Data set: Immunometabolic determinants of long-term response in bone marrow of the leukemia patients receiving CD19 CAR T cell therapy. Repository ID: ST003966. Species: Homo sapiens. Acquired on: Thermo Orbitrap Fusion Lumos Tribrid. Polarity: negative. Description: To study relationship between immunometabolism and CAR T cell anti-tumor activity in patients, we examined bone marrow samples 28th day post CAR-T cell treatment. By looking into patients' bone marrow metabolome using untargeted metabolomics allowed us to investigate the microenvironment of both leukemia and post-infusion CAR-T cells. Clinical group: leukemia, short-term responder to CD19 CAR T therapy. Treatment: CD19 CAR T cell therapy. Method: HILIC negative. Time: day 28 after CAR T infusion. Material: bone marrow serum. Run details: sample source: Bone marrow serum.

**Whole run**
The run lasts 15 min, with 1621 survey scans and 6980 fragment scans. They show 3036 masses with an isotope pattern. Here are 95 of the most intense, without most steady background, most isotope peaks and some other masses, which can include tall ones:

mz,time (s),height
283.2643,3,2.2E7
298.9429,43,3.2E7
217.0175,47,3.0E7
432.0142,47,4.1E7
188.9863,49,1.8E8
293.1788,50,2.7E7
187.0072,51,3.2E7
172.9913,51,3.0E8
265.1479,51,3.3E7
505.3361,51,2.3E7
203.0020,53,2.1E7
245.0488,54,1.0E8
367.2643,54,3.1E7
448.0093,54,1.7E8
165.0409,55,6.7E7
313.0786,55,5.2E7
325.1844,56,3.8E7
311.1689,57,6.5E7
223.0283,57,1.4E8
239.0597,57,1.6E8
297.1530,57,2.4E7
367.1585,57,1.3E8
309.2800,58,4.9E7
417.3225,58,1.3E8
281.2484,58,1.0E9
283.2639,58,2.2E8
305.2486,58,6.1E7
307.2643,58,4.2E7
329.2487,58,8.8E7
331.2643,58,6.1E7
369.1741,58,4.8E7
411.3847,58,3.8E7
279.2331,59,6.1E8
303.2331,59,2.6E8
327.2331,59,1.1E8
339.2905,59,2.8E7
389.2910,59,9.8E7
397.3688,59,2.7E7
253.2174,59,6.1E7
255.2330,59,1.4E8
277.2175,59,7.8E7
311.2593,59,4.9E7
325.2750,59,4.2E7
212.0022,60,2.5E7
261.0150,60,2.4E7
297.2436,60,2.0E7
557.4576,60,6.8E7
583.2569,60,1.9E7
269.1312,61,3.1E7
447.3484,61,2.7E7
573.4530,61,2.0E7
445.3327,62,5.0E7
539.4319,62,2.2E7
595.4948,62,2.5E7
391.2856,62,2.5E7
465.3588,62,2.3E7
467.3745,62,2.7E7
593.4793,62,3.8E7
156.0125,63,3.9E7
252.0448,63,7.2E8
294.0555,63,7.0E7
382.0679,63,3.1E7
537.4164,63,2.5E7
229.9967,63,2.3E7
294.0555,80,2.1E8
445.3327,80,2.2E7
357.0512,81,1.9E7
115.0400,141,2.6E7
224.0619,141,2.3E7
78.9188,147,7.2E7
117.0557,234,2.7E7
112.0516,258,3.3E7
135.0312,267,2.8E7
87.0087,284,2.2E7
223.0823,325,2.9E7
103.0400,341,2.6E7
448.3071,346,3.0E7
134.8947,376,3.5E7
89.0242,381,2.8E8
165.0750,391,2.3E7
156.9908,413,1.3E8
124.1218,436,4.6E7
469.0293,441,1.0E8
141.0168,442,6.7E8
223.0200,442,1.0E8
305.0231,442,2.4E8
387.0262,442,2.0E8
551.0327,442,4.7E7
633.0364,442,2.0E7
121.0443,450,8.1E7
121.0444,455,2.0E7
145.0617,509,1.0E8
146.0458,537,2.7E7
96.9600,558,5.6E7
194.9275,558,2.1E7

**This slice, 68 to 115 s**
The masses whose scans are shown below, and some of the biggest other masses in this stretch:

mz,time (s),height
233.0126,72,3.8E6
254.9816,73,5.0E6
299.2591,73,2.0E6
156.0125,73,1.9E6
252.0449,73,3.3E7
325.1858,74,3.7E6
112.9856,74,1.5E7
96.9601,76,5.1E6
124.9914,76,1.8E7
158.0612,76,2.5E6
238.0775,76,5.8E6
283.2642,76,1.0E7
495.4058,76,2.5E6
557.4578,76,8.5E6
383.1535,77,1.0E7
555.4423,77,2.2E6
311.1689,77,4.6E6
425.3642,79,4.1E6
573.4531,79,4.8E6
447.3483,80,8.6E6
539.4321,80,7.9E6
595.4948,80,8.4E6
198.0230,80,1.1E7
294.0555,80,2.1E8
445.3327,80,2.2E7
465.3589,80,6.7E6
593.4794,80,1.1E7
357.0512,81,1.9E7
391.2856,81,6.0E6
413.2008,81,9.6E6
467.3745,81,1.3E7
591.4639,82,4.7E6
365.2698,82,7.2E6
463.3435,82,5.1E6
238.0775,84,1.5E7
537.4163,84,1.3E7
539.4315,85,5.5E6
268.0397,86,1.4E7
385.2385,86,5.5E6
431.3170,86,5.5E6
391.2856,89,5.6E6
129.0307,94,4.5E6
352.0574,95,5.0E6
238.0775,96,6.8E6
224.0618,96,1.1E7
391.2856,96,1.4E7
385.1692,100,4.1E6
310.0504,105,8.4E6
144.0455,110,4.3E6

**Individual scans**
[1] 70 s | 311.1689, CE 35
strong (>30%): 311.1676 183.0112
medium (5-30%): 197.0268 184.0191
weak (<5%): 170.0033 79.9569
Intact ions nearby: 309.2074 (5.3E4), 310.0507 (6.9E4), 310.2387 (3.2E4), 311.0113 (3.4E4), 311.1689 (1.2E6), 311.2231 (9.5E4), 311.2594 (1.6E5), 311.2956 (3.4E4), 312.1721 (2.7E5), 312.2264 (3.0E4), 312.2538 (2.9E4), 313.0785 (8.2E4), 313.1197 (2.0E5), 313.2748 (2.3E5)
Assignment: Ion C17H27O3S-, likely [M-H]- of C17H28O3S; structure open. Estimated probability 0.99. Class: Benzene and substituted derivatives.
Ranked candidates for C17H28O3S [M-H]-:
- 4-undecan-3-ylbenzenesulfonic acid, CCCCCCCCC(CC)c1ccc(S(=O)(=O)O)cc1 0.13
- 4-undecan-6-ylbenzenesulfonic acid, CCCCCC(CCCCC)c1ccc(S(=O)(=O)O)cc1 0.11
- C11-LAS, CCCCCCC(CCCC)c1ccc(S(=O)(=O)O)cc1 0.07
- 4-undecan-2-ylbenzenesulfonic acid, CCCCCCCCCC(C)c1ccc(S(=O)(=O)O)cc1 0.07
- not listed 0.62
Fragment ions:
- 183.0112 C8H7O3S-
- 184.0191 C8H8O3S-•
- 197.0268 C9H9O3S-
- 311.1676 C17H27O3S- (precursor)

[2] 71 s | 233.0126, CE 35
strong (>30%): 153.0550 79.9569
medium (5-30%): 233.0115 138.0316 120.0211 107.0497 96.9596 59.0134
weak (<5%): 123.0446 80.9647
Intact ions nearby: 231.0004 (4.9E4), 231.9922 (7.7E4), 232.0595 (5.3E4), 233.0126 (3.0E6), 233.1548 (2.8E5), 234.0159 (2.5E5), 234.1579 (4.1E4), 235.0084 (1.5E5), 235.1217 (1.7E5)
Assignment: Tentatively vanillyl alcohol 4-sulfate, COc1cc(CO)ccc1OS(=O)(=O)O or a related isomer (C8H10O6S, [M-H]-). Estimated probability 0.51. Class: Organic sulfuric acids and derivatives.
Ranked candidates for C8H10O6S [M-H]-:
- vanillyl alcohol 4-sulfate, COc1cc(CO)ccc1OS(=O)(=O)O 0.32
- not listed 0.68
Fragment ions:
- 59.0134 C2H3O2-
- 96.9596 HO4S-
- 107.0497 C7H7O-
- 120.0211 C7H4O2-•
- 123.0446 C7H7O2-
- 138.0316 C7H6O3-•
- 153.0550 C8H9O3- (SO3 lost)
- 233.0115 C8H9O6S- (precursor)

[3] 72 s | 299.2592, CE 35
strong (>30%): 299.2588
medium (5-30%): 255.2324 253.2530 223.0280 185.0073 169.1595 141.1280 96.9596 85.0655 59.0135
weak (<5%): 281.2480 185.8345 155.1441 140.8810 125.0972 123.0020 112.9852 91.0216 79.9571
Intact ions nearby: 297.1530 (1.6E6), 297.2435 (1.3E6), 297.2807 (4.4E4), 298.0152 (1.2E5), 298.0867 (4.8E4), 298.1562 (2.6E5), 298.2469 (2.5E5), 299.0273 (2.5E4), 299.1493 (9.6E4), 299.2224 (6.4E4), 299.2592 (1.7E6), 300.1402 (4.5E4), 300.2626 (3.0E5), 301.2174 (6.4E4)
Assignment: Composition C18H35O3-; not identified further. Estimated probability 0.98.
Fragment ions:
- 59.0135 C2H3O2-
- 85.0655 C5H9O-
- 125.0972 C8H13O-
- 141.1280 C9H17O-
- 155.1441 C10H19O-
- 169.1595 C11H21O-
- 253.2530 C17H33O- (CH2O2 lost)
- 255.2324 C16H31O2- (C2H4O lost)
- 281.2480 C18H33O2- (H2O lost)
- 299.2588 C18H35O3- (precursor)

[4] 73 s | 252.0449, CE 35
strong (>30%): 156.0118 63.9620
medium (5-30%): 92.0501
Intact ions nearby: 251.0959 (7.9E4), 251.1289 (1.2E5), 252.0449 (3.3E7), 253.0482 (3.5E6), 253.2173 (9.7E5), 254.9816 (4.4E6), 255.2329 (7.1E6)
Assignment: Ion C10H10N3O3S-, likely [M-H]- of C10H11N3O3S; structure open. Estimated probability 1.00. Class: Benzene and substituted derivatives.
Fragment ions:
- 92.0501 C6H6N-
- 156.0118 C6H6NO2S- (C4H4N2O lost)

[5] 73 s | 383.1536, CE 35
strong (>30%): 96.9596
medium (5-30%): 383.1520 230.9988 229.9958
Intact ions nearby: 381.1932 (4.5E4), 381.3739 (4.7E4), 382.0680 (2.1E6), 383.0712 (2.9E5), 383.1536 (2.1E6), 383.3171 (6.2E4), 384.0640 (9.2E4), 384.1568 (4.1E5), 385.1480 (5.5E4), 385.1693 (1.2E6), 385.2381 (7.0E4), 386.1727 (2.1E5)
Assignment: Ion C19H27O6S-, likely [M-H]- of C19H28O6S; structure open. Estimated probability 0.72.
Ranked candidates for C19H28O6S [M-H]-:
- 3beta-sulfooxy-16alpha-hydroxy-androst-5-en-17-one, CC12CCC3C(CC=C4CC(OS(=O)(=O)O)CCC43C)C1CC(O)C2=O 0.40
- CC12CCC3C(C(O)C=C4CC(OS(=O)(=O)O)CCC43C)C1CCC2=O 0.05
- CC12CCC3C(CC=C4CC(O)CCC43C)C1CC(OS(=O)(=O)O)C2=O 0.03
- not listed 0.52
Fragment ions:
- 96.9596 HO4S-
- 383.1520 C19H27O6S- (precursor)

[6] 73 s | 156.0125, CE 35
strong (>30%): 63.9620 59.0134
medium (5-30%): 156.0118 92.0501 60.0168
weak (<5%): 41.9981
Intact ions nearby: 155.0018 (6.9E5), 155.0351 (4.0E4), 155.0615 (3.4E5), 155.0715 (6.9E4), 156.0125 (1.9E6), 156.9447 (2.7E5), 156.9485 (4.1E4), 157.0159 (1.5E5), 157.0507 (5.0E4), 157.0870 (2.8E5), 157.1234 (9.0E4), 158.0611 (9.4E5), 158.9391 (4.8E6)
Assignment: Composition C6H6NO2S-; not identified further. Possibly formed in the source. Estimated probability 1.00.
Fragment ions:
- 41.9981 CNO-
- 59.0134 C2H3O2- (C4H3NS lost)
- 92.0501 C6H6N- (O2S lost)
- 156.0118 C6H6NO2S- (precursor)

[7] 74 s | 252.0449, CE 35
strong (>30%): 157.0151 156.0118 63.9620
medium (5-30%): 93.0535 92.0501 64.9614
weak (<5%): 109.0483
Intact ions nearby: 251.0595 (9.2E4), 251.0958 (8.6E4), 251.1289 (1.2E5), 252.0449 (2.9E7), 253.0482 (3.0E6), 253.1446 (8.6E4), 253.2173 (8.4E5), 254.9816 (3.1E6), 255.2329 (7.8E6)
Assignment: Ion C10H10N3O3S-, likely [M-H]- of C10H11N3O3S; structure open. Estimated probability 1.00. Class: Benzene and substituted derivatives.
Fragment ions:
- 92.0501 C6H6N-
- 156.0118 C6H6NO2S- (C4H4N2O lost)

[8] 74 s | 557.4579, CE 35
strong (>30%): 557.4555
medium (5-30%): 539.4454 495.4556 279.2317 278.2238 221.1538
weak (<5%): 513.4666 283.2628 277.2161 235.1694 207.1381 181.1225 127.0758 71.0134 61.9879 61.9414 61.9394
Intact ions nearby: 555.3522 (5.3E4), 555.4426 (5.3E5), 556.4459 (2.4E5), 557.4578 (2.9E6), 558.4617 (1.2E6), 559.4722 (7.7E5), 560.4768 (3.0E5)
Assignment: Ion formula probably C36H61O4-. Estimated probability 0.89. Class: Fatty Acyls.
Fragment ions:
- 71.0134 C3H3O2-
- 127.0758 C7H11O2-
- 181.1225 C11H17O2-
- 207.1381 C13H19O2-
- 221.1538 C14H21O2-
- 235.1694 C15H23O2-
- 277.2161 C18H29O2-
- 278.2238 C18H30O2-•
- 279.2317 C18H31O2-
- 283.2628 C18H35O2-
- 495.4556 C35H59O- (CH2O3 lost)
- 513.4666 C35H61O2- (CO2 lost)
- 539.4454 C36H59O3- (H2O lost)
- 557.4555 C36H61O4- (precursor)

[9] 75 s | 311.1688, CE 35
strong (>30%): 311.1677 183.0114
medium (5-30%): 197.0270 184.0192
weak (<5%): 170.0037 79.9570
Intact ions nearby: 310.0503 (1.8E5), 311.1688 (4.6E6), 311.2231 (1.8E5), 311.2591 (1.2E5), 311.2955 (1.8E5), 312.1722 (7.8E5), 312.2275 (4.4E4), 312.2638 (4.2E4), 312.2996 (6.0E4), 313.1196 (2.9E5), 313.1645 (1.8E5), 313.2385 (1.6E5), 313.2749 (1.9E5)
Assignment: Ion C17H27O3S-, likely [M-H]- of C17H28O3S; structure open. Estimated probability 0.99. Class: Benzene and substituted derivatives.
Ranked candidates for C17H28O3S [M-H]-:
- 4-undecan-3-ylbenzenesulfonic acid, CCCCCCCCC(CC)c1ccc(S(=O)(=O)O)cc1 0.13
- 4-undecan-6-ylbenzenesulfonic acid, CCCCCC(CCCCC)c1ccc(S(=O)(=O)O)cc1 0.11
- C11-LAS, CCCCCCC(CCCC)c1ccc(S(=O)(=O)O)cc1 0.07
- 4-undecan-2-ylbenzenesulfonic acid, CCCCCCCCCC(C)c1ccc(S(=O)(=O)O)cc1 0.07
- not listed 0.62
Fragment ions:
- 183.0114 C8H7O3S-
- 184.0192 C8H8O3S-•
- 197.0270 C9H9O3S-
- 311.1677 C17H27O3S- (precursor)

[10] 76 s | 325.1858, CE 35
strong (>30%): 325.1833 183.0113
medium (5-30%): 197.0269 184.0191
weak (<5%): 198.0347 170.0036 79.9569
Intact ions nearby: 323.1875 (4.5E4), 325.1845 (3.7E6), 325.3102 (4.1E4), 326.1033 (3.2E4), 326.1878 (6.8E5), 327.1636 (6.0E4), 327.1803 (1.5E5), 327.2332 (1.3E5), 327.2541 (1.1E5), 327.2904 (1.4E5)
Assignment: Tentatively 4-dodecan-6-ylbenzenesulfonic acid, CCCCCCC(CCCCC)c1ccc(S(=O)(=O)O)cc1 or a related isomer (C18H30O3S, [M-H]-). Estimated probability 0.52. Class: Benzene and substituted derivatives.
Fragment ions:
- 183.0113 C8H7O3S-
- 184.0191 C8H8O3S-•
- 197.0269 C9H9O3S-
- 325.1833 C18H29O3S- (precursor)

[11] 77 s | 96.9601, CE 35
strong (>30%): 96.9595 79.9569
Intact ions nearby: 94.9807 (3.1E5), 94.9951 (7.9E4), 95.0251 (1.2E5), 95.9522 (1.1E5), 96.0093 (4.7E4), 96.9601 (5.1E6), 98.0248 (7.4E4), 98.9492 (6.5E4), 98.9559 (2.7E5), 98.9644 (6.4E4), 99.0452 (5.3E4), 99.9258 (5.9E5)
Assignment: Appears at about the same time as scan 5, whose fragments include this mass, so it may be a piece broken off in the ion source. From this scan alone: Ion formula probably HO4S-. Possibly formed in the source. Estimated probability 0.80.

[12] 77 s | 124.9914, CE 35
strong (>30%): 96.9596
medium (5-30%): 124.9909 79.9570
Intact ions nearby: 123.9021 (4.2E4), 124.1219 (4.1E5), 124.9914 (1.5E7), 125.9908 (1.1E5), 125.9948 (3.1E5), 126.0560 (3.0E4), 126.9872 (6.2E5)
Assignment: [M-H]- of C2H6O4S, probably Ethyl sulfate, CCOS(=O)(=O)O. Estimated probability 0.80. Class: Organic sulfuric acids and derivatives.
Ranked candidates for C2H6O4S [M-H]-:
- Ethyl sulfate, CCOS(=O)(=O)O 0.80
- not listed 0.20
Fragment ions:
- 96.9596 HO4S- hydrogen sulfate
- 124.9909 C2H5O4S- (precursor)

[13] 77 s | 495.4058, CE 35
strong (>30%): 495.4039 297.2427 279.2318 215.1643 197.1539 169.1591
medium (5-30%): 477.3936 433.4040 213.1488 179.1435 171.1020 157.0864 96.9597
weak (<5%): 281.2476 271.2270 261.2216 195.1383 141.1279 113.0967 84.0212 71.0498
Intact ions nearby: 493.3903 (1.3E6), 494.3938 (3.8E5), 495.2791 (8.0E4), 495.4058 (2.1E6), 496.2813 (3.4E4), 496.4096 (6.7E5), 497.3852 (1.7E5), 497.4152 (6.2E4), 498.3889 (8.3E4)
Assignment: Composition C30H55O5-; not identified further. Estimated probability 1.00.
Fragment ions:
- 141.1279 C9H17O-
- 157.0864 C8H13O3-
- 169.1591 C11H21O-
- 171.1020 C9H15O3-
- 179.1435 C12H19O-
- 195.1383 C12H19O2-
- 197.1539 C12H21O2-
- 213.1488 C12H21O3-
- 215.1643 C12H23O3-
- 271.2270 C16H31O3-
- 279.2318 C18H31O2-
- 281.2476 C18H33O2-
- 297.2427 C18H33O3-
- 433.4040 C29H53O2- (CH2O3 lost)
- 477.3936 C30H53O4- (H2O lost)
- 495.4039 C30H55O5- (precursor)

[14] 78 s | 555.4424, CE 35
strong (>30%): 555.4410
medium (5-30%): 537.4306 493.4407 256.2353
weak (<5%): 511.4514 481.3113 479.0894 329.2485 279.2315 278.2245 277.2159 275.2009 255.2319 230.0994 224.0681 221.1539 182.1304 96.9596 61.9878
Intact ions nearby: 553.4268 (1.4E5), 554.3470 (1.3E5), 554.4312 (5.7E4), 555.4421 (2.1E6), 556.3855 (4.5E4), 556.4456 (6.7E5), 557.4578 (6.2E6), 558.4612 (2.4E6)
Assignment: Composition C36H59O4-; not identified further. Another ion of the same compound would help confirm this.

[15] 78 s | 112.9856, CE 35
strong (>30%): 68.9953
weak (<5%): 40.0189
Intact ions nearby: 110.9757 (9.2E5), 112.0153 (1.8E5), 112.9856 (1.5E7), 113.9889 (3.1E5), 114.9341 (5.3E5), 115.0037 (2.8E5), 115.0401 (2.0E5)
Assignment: Tentatively Trifluoroacetic acid, O=C(O)C(F)(F)F or a related isomer (C2HF3O2, [M-H]-). Estimated probability 0.52. Class: Carboxylic acids and derivatives.
Ranked candidates for C2HF3O2 [M-H]-:
- Trifluoroacetic acid, O=C(O)C(F)(F)F 0.49
- not listed 0.51
Fragment ions:
- 68.9953 CF3- (CO2 lost)

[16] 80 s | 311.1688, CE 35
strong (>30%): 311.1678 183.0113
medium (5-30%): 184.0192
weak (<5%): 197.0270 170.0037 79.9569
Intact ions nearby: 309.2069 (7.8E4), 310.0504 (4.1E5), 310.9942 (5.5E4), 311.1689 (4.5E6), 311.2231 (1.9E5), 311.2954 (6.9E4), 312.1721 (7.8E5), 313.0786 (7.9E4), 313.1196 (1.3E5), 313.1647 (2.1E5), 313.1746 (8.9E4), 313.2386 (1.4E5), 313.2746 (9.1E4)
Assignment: Ion C17H27O3S-, likely [M-H]- of C17H28O3S; structure open. Estimated probability 0.99. Class: Benzene and substituted derivatives.
Ranked candidates for C17H28O3S [M-H]-:
- 4-undecan-3-ylbenzenesulfonic acid, CCCCCCCCC(CC)c1ccc(S(=O)(=O)O)cc1 0.13
- 4-undecan-6-ylbenzenesulfonic acid, CCCCCC(CCCCC)c1ccc(S(=O)(=O)O)cc1 0.11
- C11-LAS, CCCCCCC(CCCC)c1ccc(S(=O)(=O)O)cc1 0.07
- 4-undecan-2-ylbenzenesulfonic acid, CCCCCCCCCC(C)c1ccc(S(=O)(=O)O)cc1 0.07
- not listed 0.62
Fragment ions:
- 183.0113 C8H7O3S-
- 184.0192 C8H8O3S-•
- 197.0270 C9H9O3S-
- 311.1678 C17H27O3S- (precursor)

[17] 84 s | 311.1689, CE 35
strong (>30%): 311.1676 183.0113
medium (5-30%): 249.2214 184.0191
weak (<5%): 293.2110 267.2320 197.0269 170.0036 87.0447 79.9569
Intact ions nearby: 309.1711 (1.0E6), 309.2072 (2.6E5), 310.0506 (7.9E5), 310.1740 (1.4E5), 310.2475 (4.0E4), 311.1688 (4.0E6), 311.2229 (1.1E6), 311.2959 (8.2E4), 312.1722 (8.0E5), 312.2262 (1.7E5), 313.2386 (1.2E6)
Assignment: Ion C17H27O3S-, likely [M-H]- of C17H28O3S; structure open. Estimated probability 0.98. Class: Benzene and substituted derivatives.
Ranked candidates for C17H28O3S [M-H]-:
- 4-undecan-3-ylbenzenesulfonic acid, CCCCCCCCC(CC)c1ccc(S(=O)(=O)O)cc1 0.13
- 4-undecan-6-ylbenzenesulfonic acid, CCCCCC(CCCCC)c1ccc(S(=O)(=O)O)cc1 0.11
- C11-LAS, CCCCCCC(CCCC)c1ccc(S(=O)(=O)O)cc1 0.07
- 4-undecan-2-ylbenzenesulfonic acid, CCCCCCCCCC(C)c1ccc(S(=O)(=O)O)cc1 0.07
- not listed 0.62
Fragment ions:
- 183.0113 C8H7O3S-
- 184.0191 C8H8O3S-•
- 197.0269 C9H9O3S-
- 311.1676 C17H27O3S- (precursor)

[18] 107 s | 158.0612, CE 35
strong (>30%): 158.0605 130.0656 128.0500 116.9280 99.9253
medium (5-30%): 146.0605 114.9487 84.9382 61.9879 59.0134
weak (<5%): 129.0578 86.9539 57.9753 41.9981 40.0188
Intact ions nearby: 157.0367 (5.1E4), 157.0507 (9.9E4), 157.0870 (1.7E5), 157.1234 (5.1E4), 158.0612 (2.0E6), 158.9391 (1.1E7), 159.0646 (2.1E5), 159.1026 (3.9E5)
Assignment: Composition C10H8NO-; not identified further. Much of the strong signal is not assigned to this ion.

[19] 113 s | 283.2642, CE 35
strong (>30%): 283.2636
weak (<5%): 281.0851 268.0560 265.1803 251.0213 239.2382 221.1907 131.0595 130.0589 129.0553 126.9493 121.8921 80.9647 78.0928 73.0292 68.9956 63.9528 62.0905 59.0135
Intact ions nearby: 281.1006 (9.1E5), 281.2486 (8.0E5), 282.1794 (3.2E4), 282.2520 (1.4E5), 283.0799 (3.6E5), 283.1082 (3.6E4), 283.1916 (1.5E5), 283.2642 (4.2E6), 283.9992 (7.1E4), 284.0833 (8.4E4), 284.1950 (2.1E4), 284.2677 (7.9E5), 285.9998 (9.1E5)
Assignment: Composition C18H35O2-; not identified further.

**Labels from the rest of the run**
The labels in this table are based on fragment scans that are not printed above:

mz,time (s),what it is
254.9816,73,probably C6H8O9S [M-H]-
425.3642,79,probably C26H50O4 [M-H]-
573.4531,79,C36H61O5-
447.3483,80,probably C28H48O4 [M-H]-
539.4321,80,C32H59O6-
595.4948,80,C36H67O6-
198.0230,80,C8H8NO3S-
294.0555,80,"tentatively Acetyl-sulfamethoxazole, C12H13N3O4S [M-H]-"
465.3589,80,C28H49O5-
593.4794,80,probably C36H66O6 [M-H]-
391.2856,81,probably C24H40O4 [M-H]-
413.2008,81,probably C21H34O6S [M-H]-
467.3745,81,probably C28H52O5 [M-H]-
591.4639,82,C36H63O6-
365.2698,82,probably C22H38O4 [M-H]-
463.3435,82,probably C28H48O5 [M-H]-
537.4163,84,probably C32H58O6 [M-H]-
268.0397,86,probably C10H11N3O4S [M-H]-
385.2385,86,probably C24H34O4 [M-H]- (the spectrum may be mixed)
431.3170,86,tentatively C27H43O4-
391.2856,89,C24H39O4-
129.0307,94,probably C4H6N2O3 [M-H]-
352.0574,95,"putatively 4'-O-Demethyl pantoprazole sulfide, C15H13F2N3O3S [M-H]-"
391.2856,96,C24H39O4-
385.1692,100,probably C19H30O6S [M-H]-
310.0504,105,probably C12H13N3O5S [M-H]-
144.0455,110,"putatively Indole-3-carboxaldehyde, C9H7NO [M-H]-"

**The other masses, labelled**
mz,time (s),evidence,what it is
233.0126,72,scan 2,"tentatively vanillyl alcohol 4-sulfate or an isomer, C8H10O6S [M-H]-"
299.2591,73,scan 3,C18H35O3-
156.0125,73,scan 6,C6H6NO2S-
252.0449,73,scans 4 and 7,probably C10H11N3O3S [M-H]-
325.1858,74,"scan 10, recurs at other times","tentatively 4-dodecan-6-ylbenzenesulfonic acid or an isomer, C18H30O3S [M-H]-, usually a lab contaminant (perhaps background, or a peak's tail)"
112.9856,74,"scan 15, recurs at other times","tentatively Trifluoroacetic acid or an isomer, C2HF3O2 [M-H]-, usually a lab contaminant (perhaps background, or a peak's tail)"
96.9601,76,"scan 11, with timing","HO4S-, probably an in-source fragment of the molecule that gives 124.9914 (likely Ethyl sulfate)"
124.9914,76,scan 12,"likely Ethyl sulfate, C2H6O4S [M-H]-"
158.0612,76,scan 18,probably C10H8NO- (the spectrum may be mixed)
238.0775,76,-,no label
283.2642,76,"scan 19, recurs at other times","probably C18H35O2- (perhaps background, or a peak's tail)"
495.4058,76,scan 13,C30H55O5-
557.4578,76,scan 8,tentatively C36H61O4-
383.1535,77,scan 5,probably C19H28O6S [M-H]-
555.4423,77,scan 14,probably C36H59O4-
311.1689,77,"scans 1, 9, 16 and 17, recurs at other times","probably C17H28O3S [M-H]- (perhaps background, or a peak's tail)"
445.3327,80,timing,probably [M-H-H2O]- of the molecule that gives 463.3435 (C28H48O5)
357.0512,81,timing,probably [M+NO3]- of the molecule that gives 294.0555 (tentatively Acetyl-sulfamethoxazole)
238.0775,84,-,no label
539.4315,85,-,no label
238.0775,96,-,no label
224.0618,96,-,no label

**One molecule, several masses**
- At 76 s, 2 masses probably come from one molecule, likely Ethyl sulfate (C2H6O4S): 124.9914 [M-H]- and 96.9601 fragment.
- At 80 s, 2 masses probably come from one molecule, tentatively Acetyl-sulfamethoxazole (C12H13N3O4S): 294.0555 [M-H]- and 357.0512 [M+NO3]-.
- At 82 s, 2 masses probably come from one molecule, C28H48O5: 463.3435 [M-H]- and 445.3327 [M-H-H2O]-.